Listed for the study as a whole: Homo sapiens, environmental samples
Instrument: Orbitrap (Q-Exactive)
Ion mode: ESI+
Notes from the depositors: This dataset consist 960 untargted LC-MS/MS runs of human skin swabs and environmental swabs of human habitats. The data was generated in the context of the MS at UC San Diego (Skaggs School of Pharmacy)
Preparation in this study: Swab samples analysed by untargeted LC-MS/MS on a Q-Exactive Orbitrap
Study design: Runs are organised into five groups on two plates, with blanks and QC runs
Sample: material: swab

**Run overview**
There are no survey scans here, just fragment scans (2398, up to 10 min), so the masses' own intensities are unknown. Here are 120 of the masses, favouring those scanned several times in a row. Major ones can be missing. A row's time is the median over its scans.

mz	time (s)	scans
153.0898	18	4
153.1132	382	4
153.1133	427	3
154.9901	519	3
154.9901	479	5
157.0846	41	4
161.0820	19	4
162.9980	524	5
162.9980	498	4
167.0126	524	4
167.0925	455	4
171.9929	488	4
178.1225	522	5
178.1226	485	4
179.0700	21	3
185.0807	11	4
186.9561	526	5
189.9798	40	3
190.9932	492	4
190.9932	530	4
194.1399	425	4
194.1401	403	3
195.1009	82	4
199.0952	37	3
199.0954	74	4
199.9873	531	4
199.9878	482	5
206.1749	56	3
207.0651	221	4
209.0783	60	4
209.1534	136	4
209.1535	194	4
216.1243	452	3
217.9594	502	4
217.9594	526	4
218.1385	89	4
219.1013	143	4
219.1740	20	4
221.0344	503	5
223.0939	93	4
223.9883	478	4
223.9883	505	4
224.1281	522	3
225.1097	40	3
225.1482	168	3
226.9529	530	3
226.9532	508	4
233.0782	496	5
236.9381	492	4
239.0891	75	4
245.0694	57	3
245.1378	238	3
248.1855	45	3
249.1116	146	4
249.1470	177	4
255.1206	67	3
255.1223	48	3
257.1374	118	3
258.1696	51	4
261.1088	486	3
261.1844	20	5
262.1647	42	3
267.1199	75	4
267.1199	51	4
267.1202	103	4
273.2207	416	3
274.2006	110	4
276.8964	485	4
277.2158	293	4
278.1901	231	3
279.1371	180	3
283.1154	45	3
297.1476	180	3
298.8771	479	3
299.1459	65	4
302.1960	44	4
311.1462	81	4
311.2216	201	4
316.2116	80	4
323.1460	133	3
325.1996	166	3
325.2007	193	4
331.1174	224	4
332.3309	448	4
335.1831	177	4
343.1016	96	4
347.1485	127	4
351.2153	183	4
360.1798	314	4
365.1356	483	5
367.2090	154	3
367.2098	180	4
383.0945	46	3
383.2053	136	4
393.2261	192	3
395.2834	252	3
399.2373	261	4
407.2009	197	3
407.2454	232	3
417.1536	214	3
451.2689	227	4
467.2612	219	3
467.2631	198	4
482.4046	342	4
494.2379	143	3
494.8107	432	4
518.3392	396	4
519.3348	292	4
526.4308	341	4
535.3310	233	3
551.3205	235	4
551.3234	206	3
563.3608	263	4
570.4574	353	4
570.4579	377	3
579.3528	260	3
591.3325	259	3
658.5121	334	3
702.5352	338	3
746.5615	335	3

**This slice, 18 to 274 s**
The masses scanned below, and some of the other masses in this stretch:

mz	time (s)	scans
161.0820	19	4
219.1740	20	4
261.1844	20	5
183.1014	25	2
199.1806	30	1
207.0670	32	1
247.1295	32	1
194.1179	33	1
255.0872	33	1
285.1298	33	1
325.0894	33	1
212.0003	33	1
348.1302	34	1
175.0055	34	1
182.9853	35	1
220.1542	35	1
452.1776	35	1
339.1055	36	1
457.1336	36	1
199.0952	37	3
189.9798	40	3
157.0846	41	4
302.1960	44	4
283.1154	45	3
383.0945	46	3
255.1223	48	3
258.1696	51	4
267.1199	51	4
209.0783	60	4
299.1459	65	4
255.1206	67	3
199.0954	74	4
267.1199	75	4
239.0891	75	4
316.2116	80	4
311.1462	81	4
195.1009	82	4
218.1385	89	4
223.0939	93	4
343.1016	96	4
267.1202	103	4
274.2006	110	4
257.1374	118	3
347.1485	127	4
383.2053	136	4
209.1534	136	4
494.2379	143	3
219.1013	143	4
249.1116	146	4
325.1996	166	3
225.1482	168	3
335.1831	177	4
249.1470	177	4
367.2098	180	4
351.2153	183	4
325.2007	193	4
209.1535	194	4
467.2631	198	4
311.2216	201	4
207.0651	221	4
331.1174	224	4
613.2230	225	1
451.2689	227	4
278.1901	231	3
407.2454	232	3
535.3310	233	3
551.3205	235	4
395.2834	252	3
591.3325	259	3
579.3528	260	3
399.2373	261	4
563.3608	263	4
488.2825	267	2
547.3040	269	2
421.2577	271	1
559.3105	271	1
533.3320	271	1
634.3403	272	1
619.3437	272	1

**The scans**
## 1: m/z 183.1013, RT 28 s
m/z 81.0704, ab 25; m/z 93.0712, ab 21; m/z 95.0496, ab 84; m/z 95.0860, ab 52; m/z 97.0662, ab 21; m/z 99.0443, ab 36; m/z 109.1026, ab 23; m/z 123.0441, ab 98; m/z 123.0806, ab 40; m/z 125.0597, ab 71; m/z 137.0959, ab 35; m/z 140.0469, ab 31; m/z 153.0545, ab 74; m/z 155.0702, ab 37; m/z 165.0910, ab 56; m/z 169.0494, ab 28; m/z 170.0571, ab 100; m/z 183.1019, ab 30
Ion C10H15O3+, likely [M+H]+ of C10H14O3; structure open. Confidence 0.85.
Peak formulas, by exact mass: m/z 81.0704 C6H9+; m/z 95.0496 C6H7O+ (C4H8O2 lost); m/z 95.0860 C7H11+ (C3H4O3 lost); m/z 99.0443 C5H7O2+ (C5H8O lost); m/z 123.0441 C7H7O2+ (C3H8O lost); m/z 125.0597 C7H9O2+ (C3H6O lost); m/z 137.0959 C9H13O+ (CH2O2 lost); m/z 140.0469 C7H8O3+•; m/z 153.0545 C8H9O3+ (C2H6 lost); m/z 155.0702 C8H11O3+ (C2H4 lost); m/z 165.0910 C10H13O2+ (H2O lost); m/z 183.1019 C10H15O3+ (precursor)

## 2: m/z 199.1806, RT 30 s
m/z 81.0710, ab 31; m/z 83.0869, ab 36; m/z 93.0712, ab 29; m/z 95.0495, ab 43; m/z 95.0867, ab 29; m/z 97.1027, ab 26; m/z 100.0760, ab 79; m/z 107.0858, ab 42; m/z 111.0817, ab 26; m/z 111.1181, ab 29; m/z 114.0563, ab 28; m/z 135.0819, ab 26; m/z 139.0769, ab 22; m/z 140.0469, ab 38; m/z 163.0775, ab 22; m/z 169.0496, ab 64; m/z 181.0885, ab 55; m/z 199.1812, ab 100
Tentative composition C11H23N2O+. This ion alone may not settle the call.

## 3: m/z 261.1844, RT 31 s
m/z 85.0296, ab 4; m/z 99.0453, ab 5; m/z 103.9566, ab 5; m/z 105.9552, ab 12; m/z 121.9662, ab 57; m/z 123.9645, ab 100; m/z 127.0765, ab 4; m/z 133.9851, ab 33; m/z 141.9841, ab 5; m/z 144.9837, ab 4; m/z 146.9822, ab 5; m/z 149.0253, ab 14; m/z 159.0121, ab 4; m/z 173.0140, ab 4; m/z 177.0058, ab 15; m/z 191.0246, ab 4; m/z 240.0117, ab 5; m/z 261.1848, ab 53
Tentative composition C17H25O2+. This scan alone may not settle the call. Some main peaks are unassigned, so the spectrum may be mixed.

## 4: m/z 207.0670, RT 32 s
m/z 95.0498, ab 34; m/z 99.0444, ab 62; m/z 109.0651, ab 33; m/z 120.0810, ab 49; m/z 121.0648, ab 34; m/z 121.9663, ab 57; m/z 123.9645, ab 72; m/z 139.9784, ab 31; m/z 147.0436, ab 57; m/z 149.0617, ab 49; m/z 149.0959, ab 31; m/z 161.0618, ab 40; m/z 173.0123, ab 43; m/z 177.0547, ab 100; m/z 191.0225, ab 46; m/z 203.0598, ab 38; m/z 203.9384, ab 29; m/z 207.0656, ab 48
Neutral losses: CH2O2 to 161.0618. Low-mass fragments fit 121.0648 C8H9O+, 120.0810 C8H10N+, 109.0651 C7H9O+, 99.0444 C5H7O2+, 95.0498 C6H7O+. Possible markers: 120.0810 (phenylalanine immonium). Formula: undetermined. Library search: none.

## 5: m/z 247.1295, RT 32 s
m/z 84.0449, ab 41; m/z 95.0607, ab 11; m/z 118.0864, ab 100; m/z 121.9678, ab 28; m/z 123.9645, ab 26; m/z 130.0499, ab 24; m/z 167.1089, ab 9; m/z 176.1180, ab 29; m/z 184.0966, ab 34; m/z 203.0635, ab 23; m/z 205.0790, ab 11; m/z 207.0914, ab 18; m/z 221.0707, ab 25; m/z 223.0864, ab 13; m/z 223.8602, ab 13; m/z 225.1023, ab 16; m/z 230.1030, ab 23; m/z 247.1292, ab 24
Ion C10H19N2O5+, likely [M+H]+ of C10H18N2O5; structure open. This scan alone may not settle the call. Confidence 0.87.
Peak formulas, by exact mass: m/z 84.0449 C4H6NO+; m/z 95.0607 C5H7N2+; m/z 118.0864 C5H12NO2+; m/z 130.0499 C5H8NO3+; m/z 184.0966 C9H14NO3+ (CH5NO2 lost); m/z 230.1030 C10H16NO5+ (NH3 lost); m/z 247.1292 C10H19N2O5+ (precursor)
Chance of each structure for C10H18N2O5 [M+H]+: aspartylleucine, CC(C)CC(NC(=O)C(N)CC(=O)O)C(=O)O (6%); Asp-Ile, CCC(C)C(NC(=O)C(N)CC(=O)O)C(=O)O (5%); not listed (89%)

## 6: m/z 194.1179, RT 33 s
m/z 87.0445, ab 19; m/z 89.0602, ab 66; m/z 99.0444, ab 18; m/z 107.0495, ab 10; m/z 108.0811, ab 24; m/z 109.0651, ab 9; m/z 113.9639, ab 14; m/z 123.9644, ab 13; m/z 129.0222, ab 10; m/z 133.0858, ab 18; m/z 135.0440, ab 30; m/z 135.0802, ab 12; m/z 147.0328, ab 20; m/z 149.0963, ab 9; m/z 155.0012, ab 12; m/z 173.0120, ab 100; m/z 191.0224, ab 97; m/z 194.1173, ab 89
Composition C11H16NO2+; not identified further. This scan alone may not settle the call. Some main peaks are unassigned, so the spectrum may be mixed.

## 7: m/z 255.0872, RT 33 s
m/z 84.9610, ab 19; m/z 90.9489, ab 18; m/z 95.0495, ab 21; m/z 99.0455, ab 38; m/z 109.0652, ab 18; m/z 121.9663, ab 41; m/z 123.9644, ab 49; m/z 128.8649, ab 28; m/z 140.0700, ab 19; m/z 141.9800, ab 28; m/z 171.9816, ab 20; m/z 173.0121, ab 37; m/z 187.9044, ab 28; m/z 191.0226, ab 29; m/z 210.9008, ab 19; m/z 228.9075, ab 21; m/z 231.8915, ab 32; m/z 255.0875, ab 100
Tentative composition C12H15O6+. This scan alone may not settle the call. Some main peaks are unassigned, so the spectrum may be mixed.

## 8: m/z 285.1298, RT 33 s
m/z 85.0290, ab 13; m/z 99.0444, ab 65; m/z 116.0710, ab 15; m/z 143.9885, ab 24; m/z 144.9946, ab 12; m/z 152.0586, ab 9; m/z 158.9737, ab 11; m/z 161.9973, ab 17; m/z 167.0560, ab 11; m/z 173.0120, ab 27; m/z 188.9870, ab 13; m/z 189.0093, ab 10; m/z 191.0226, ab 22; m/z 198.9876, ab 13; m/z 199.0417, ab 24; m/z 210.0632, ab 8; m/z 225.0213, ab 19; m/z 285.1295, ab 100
Reads as calcium adduct ion (CaC12H25N2OS+). Confidence 0.52.

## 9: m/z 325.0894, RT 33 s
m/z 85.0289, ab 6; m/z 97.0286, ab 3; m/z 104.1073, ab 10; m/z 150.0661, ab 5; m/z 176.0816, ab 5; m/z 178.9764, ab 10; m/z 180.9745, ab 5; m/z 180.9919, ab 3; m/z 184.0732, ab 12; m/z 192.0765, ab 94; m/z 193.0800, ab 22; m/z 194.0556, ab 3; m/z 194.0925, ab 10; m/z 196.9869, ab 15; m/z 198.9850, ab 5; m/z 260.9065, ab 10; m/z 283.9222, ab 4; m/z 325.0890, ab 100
Tentative composition C13H18NaO8+. Confidence 0.85.
Peak formulas, by exact mass: m/z 85.0289 C4H5O2+; m/z 198.9850 C5H4NaO7+; m/z 325.0890 C13H18NaO8+ (precursor)

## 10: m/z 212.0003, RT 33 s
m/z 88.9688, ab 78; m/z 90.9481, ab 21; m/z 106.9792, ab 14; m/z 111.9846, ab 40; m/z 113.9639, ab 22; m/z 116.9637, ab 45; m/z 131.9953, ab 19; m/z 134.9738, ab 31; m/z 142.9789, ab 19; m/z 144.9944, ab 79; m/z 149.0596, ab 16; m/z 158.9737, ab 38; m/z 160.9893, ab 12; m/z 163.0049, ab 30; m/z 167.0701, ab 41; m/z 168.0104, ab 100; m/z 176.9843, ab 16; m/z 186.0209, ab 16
Reads as iron adduct ion (FeC7H10NO3+). Confidence 0.93.

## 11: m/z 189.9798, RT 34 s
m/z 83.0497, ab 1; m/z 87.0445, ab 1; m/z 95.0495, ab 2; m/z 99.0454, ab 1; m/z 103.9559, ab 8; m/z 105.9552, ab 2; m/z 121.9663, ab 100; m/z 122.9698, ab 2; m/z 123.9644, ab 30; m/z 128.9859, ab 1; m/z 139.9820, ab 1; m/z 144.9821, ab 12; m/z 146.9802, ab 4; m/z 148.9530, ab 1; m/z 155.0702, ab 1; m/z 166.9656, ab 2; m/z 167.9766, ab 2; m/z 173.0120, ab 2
Likely inorganic or metal-containing ion. Confidence 0.80.

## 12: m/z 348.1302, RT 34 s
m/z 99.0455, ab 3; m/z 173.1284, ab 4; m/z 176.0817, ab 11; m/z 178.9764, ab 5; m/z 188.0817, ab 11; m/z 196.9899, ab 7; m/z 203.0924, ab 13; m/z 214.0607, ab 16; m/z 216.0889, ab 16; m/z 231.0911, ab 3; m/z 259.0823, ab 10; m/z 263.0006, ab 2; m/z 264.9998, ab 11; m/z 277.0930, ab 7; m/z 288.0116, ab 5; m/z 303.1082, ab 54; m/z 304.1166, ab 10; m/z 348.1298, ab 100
[M+H]+ of C15H17N5O5; probably Kinetin Riboside, OCC1OC(n2cnc3c(NCc4ccco4)ncnc32)C(O)C1O or a near isomer. Confidence 0.89.
Peak formulas, by exact mass: m/z 176.0817 C9H10N3O+; m/z 188.0817 C10H10N3O+; m/z 214.0607 C11H8N3O2+; m/z 216.0889 C10H10N5O+; m/z 259.0823 C12H11N4O3+ (C3H7NO2 lost); m/z 277.0930 C12H13N4O4+ (C3H5NO lost); m/z 303.1082 C14H15N4O4+ (CH3NO lost); m/z 304.1166 C14H16N4O4+•; m/z 348.1298 C15H18N5O5+ (precursor)
Chance of each structure for C15H17N5O5 [M+H]+: Kinetin Riboside, OCC1OC(n2cnc3c(NCc4ccco4)ncnc32)C(O)C1O (47%); CC#Cc1nc(N)c2c(C(N)=O)cn(C3OC(CO)C(O)C3O)c2n1 (6%); not listed (47%)

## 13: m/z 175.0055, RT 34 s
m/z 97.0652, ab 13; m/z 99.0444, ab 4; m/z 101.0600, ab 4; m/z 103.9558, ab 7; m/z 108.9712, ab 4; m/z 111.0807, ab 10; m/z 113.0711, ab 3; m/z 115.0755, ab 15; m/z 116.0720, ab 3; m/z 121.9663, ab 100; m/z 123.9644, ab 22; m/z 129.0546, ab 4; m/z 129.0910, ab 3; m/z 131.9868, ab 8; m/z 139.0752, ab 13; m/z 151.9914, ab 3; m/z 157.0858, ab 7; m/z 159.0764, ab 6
Formula candidates: C6H7O4S+, score 0.16. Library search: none.

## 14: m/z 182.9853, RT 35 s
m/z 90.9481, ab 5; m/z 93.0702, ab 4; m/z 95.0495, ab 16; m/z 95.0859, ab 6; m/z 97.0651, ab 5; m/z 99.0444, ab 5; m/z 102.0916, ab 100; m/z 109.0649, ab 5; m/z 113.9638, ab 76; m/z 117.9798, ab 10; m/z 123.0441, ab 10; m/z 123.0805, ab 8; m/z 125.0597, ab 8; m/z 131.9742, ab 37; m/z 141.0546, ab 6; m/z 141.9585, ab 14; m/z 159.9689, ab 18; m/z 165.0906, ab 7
Reads as iron adduct ion (FeC5H7N2O2+). Confidence 0.70.

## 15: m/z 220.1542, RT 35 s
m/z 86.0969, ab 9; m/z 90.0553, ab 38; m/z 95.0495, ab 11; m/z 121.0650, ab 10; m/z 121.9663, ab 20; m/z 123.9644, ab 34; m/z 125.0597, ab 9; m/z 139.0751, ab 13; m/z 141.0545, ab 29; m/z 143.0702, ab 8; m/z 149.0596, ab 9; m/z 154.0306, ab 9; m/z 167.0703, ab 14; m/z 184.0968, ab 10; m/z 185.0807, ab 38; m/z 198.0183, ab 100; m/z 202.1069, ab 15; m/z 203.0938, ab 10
Tentative composition C10H22NO4+. This scan alone may not settle the call. Some main peaks are unassigned, so the spectrum may be mixed.

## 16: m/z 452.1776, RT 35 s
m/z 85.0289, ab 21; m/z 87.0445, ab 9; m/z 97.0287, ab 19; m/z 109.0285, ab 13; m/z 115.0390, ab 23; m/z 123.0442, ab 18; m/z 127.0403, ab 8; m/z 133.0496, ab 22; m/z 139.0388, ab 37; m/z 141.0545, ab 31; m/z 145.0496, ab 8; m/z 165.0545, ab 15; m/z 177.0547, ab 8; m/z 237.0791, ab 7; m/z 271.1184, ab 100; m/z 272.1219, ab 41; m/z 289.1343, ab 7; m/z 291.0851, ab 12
[M+NH4]+ of C18H26O12; a weak lead is COc1cc(OC2OC(COC3OCC(O)(CO)C3O)C(O)C(O)C2O)ccc1O or something close to it. Confidence 0.51.
Peak formulas, by exact mass: m/z 85.0289 C4H5O2+; m/z 87.0445 C4H7O2+; m/z 97.0287 C5H5O2+; m/z 109.0285 C6H5O2+; m/z 115.0390 C5H7O3+; m/z 123.0442 C7H7O2+; m/z 133.0496 C5H9O4+; m/z 139.0388 C7H7O3+; m/z 141.0545 C7H9O3+; m/z 145.0496 C6H9O4+; m/z 165.0545 C9H9O3+; m/z 177.0547 C10H9O3+; m/z 271.1184 C13H19O6+; m/z 291.0851 C15H15O6+

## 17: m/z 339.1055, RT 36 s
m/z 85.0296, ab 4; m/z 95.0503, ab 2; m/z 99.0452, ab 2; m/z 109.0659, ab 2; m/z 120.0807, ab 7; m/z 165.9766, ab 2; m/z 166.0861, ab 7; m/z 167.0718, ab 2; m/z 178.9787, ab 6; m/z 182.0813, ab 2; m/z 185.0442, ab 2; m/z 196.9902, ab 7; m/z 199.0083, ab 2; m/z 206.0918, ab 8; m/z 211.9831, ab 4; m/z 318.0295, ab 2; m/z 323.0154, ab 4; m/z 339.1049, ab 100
Low-mass fragments fit 120.0807 C8H10N+. Possible markers: 120.0807 (phenylalanine immonium). Formula: undetermined. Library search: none.

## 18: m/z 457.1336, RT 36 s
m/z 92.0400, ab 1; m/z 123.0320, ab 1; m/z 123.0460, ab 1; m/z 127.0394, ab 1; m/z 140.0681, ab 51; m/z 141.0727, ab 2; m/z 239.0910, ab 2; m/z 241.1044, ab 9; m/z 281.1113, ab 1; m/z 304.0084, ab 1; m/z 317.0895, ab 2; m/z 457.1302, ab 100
Comes out with scan 16, and together they fit one molecule, C18H26O12, as [M+NH4]+ there and [M+Na]+ here. The ion is then C18H26NaO12+.

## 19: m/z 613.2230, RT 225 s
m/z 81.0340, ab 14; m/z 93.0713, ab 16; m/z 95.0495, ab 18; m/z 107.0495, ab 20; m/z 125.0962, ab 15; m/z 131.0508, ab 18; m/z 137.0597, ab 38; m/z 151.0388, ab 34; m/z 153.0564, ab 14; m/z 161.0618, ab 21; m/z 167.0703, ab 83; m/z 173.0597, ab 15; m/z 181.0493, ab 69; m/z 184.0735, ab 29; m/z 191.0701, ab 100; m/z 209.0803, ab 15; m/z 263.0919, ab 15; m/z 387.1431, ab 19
Tentative composition C32H37O12+. Confidence 0.56.
Peak formulas, by exact mass: m/z 81.0340 C5H5O+; m/z 95.0495 C6H7O+; m/z 107.0495 C7H7O+; m/z 137.0597 C8H9O2+; m/z 151.0388 C8H7O3+; m/z 167.0703 C9H11O3+; m/z 173.0597 C11H9O2+; m/z 181.0493 C9H9O4+; m/z 191.0701 C11H11O3+; m/z 209.0803 C11H13O4+; m/z 263.0919 C14H15O5+; m/z 387.1431 C21H23O7+

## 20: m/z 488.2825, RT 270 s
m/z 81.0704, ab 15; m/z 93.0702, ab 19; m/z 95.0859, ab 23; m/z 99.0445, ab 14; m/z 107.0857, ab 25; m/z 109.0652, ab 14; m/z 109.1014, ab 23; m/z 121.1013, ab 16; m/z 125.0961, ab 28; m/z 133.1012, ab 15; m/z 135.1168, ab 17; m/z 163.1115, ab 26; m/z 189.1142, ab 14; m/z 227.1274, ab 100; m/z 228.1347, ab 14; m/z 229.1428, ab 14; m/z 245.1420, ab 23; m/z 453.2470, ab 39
Neutral losses: H2O + NH3 to 453.2470. Low-mass fragments fit 135.1168 C10H15+, 109.1014 C8H13+, 109.0652 C7H9O+, 107.0857 C8H11+, 99.0445 C5H7O2+, 95.0859 C7H11+, 93.0702 C7H9+, 81.0704 C6H9+. Formula candidates: C28H42NO4S+, score 0.48; C24H42NO9+, score 0.10. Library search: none.

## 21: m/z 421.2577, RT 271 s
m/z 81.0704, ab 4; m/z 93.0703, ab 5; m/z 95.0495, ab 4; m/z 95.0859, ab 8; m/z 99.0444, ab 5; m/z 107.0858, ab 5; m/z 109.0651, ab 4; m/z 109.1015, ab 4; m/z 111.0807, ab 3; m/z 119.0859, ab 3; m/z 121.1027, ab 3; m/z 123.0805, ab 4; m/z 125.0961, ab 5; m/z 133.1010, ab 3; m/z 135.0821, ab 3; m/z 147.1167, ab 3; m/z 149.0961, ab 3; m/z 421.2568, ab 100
Ion C24H37O6+, likely [M+H]+ of C24H36O6; structure open. This scan alone may not settle the call. Confidence 0.77.
Peak formulas, by exact mass: m/z 81.0704 C6H9+; m/z 93.0703 C7H9+; m/z 95.0495 C6H7O+; m/z 95.0859 C7H11+; m/z 99.0444 C5H7O2+; m/z 107.0858 C8H11+; m/z 109.0651 C7H9O+; m/z 109.1015 C8H13+; m/z 111.0807 C7H11O+; m/z 119.0859 C9H11+; m/z 147.1167 C11H15+; m/z 421.2568 C24H37O6+ (precursor)
Chance of each structure for C24H36O6 [M+H]+: Abiesadine w, CC(C)C12C=C3CCC4C(C)(COC(=O)CCC(=O)O)CCCC4(C)C3(CC1)OO2 (7%); CC(C)C1(O)C=C2C(=O)CC3C(C)(COC(=O)CCC(=O)O)CCCC3(C)C2CC1 (3%); not listed (90%)

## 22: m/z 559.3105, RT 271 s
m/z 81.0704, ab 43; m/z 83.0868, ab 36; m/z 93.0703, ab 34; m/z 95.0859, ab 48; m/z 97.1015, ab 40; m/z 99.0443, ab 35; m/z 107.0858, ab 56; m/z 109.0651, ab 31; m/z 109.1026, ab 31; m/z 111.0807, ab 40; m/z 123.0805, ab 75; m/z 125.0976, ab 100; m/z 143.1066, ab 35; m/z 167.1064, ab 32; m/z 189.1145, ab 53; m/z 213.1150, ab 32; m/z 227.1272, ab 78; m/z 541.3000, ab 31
Neutral losses: H2O to 541.3000. Low-mass fragments fit 143.1066 C8H15O2+, 111.0807 C7H11O+, 109.0651 C7H9O+, 107.0858 C8H11+, 99.0443 C5H7O2+, 97.1015 C7H13+, 95.0859 C7H11+, 93.0703 C7H9+, 81.0704 C6H9+. Formula: undetermined. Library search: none.

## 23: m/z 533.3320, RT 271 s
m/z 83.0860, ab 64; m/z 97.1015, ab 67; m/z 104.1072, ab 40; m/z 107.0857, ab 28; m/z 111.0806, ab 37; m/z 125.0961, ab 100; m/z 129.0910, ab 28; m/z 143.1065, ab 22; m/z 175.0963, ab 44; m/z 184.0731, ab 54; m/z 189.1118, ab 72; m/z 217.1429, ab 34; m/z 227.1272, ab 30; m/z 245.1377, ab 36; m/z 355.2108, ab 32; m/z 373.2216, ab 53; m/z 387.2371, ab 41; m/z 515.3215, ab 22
Neutral losses: H2O to 515.3215. Low-mass fragments fit 129.0910 C7H13O2+, 111.0806 C7H11O+, 107.0857 C8H11+, 104.1072 C5H14NO+, 97.1015 C7H13+, 83.0860 C6H11+. Possible markers: 104.1072 (choline). Formula candidates: C28H45N4O6+, score 0.11. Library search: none.

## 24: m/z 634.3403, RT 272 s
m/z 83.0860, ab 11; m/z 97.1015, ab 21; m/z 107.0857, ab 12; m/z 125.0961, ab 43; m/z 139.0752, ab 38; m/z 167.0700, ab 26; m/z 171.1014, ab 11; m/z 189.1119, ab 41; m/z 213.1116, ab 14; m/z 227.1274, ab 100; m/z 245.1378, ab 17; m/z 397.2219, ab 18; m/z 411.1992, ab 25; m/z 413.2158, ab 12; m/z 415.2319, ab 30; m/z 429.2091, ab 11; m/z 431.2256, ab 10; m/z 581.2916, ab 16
Tentative composition C30H52NO13+. Confidence 0.69.
Peak formulas, by exact mass: m/z 83.0860 C6H11+; m/z 97.1015 C7H13+; m/z 107.0857 C8H11+; m/z 139.0752 C8H11O2+; m/z 167.0700 C9H11O3+; m/z 171.1014 C9H15O3+; m/z 189.1119 C9H17O4+; m/z 213.1116 C11H17O4+; m/z 227.1274 C12H19O4+; m/z 245.1378 C12H21O5+; m/z 397.2219 C21H33O7+; m/z 413.2158 C21H33O8+; m/z 415.2319 C21H35O8+; m/z 431.2256 C21H35O9+

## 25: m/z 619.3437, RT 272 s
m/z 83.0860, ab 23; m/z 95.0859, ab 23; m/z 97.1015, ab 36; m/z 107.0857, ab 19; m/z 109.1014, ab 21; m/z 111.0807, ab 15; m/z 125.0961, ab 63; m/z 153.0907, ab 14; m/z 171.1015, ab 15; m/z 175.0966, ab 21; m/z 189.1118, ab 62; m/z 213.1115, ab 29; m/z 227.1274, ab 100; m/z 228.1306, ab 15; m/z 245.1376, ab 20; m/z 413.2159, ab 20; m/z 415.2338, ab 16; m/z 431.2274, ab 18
Low-mass fragments fit 171.1015 C9H15O3+, 111.0807 C7H11O+, 109.1014 C8H13+, 107.0857 C8H11+, 97.1015 C7H13+, 95.0859 C7H11+, 83.0860 C6H11+. Formula candidates: C32H52NaO10+, score 0.16; C29H51N2O12+, score 0.12. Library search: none.

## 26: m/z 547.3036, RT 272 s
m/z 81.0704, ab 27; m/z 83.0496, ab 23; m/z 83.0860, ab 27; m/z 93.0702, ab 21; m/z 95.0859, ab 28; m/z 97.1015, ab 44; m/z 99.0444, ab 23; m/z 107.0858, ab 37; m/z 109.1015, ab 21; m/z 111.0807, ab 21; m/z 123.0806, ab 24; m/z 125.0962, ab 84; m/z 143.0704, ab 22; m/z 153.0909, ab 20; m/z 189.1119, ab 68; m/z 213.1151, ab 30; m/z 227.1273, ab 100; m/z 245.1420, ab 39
Formula candidates: C26H47N2O8S+, score 0.53. The first would be C26H43NO8S as [M+NH4]+. Assuming C26H47N2O8S+: assigned ions: 227.1273 C12H19O4+, 189.1119 C9H17O4+, 143.0704 C7H11O3+, 111.0807 C7H11O+, 109.1015 C8H13+, 107.0858 C8H11+, 99.0444 C5H7O2+, 97.1015 C7H13+, 95.0859 C7H11+, 93.0702 C7H9+, 83.0860 C6H11+, 83.0496 C5H7O+, 81.0704 C6H9+. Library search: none.

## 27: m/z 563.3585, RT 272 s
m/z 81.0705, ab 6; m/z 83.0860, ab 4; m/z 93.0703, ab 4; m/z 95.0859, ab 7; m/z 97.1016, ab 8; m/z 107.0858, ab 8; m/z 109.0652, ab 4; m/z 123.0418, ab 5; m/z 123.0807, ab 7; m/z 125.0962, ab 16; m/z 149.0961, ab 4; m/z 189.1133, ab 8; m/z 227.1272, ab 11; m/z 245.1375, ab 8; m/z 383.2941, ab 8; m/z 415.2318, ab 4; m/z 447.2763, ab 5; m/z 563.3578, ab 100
Tentative composition C32H51O8+. This scan alone may not settle the call. Confidence 0.58.
Peak formulas, by exact mass: m/z 81.0705 C6H9+; m/z 83.0860 C6H11+; m/z 93.0703 C7H9+; m/z 95.0859 C7H11+; m/z 97.1016 C7H13+; m/z 107.0858 C8H11+; m/z 109.0652 C7H9O+; m/z 227.1272 C12H19O4+; m/z 245.1375 C12H21O5+; m/z 383.2941 C26H39O2+; m/z 415.2318 C21H35O8+; m/z 563.3578 C32H51O8+ (precursor)

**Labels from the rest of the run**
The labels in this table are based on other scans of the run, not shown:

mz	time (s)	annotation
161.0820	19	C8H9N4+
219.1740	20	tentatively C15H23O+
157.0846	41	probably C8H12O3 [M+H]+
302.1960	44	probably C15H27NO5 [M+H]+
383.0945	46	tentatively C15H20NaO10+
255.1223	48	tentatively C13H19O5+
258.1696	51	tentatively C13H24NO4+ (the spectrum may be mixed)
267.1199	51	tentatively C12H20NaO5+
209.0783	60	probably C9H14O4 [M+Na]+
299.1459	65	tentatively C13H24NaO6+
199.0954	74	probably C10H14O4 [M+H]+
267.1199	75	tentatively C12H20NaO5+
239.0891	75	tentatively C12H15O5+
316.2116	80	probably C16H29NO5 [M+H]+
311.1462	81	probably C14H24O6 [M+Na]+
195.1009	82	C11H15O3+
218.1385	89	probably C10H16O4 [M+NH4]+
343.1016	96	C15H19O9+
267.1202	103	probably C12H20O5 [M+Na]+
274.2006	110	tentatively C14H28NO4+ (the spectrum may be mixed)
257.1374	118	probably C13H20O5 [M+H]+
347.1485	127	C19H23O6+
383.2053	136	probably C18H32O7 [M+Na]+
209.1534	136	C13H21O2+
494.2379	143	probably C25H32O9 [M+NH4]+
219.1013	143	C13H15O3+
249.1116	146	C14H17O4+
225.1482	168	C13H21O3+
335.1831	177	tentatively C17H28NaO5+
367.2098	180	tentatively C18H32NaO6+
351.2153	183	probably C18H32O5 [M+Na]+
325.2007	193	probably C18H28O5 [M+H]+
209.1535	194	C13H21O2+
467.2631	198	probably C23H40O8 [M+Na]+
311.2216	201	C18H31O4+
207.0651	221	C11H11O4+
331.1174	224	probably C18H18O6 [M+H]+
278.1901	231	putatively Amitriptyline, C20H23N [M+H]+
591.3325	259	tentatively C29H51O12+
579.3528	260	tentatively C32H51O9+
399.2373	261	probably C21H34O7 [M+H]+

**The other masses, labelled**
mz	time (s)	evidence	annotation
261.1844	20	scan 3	tentatively C17H25O2+ (the spectrum may be mixed)
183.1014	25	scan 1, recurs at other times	probably C10H14O3 [M+H]+ (perhaps background, or a peak's tail)
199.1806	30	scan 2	tentatively C11H23N2O+
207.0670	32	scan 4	not assigned
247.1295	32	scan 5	probably C10H18N2O5 [M+H]+
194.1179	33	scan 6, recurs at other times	probably C11H16NO2+ (the spectrum may be mixed) (perhaps background, or a peak's tail)
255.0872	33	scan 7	tentatively C12H15O6+ (the spectrum may be mixed)
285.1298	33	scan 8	probably a calcium adduct ion
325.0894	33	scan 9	tentatively C13H18NaO8+
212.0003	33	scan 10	probably an iron adduct ion
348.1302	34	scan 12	likely Kinetin Riboside or an isomer, C15H17N5O5 [M+H]+
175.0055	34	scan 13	not assigned
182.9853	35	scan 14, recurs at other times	probably an iron adduct ion (perhaps background, or a peak's tail)
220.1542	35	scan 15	tentatively C10H22NO4+ (the spectrum may be mixed)
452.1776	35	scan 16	tentatively COc1cc(OC2OC(COC3OCC(O)(CO)C3O)C(O)C(O)C2O)ccc1O or an isomer, C18H26O12 [M+NH4]+
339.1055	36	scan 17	not assigned
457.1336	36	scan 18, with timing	probably [M+Na]+ of the molecule that gives 452.1776 (C18H26O12)
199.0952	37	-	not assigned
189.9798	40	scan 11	probably an inorganic or metal-containing ion
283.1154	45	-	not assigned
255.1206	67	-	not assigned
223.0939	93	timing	probably [M+Na]+ of the molecule that gives 218.1385 (C10H16O4)
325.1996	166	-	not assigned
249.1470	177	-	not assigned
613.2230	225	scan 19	tentatively C32H37O12+
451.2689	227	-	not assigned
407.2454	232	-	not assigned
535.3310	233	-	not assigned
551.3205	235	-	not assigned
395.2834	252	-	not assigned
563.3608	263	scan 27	tentatively C32H51O8+
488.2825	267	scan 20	not assigned
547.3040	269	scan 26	not assigned
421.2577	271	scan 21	probably C24H36O6 [M+H]+
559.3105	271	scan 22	not assigned
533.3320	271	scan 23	not assigned
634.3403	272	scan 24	tentatively C30H52NO13+
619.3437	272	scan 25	not assigned

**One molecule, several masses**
- At 35 s, 2 masses probably come from one molecule, tentatively COc1cc(OC2OC(COC3OCC(O)(CO)C3O)C(O)C(O)C2O)ccc1O or an isomer (C18H26O12): 452.1776 [M+NH4]+ and 457.1336 [M+Na]+.
- At 89 s, 2 masses probably come from one molecule, C10H16O4: 218.1385 [M+NH4]+ and 223.0939 [M+Na]+.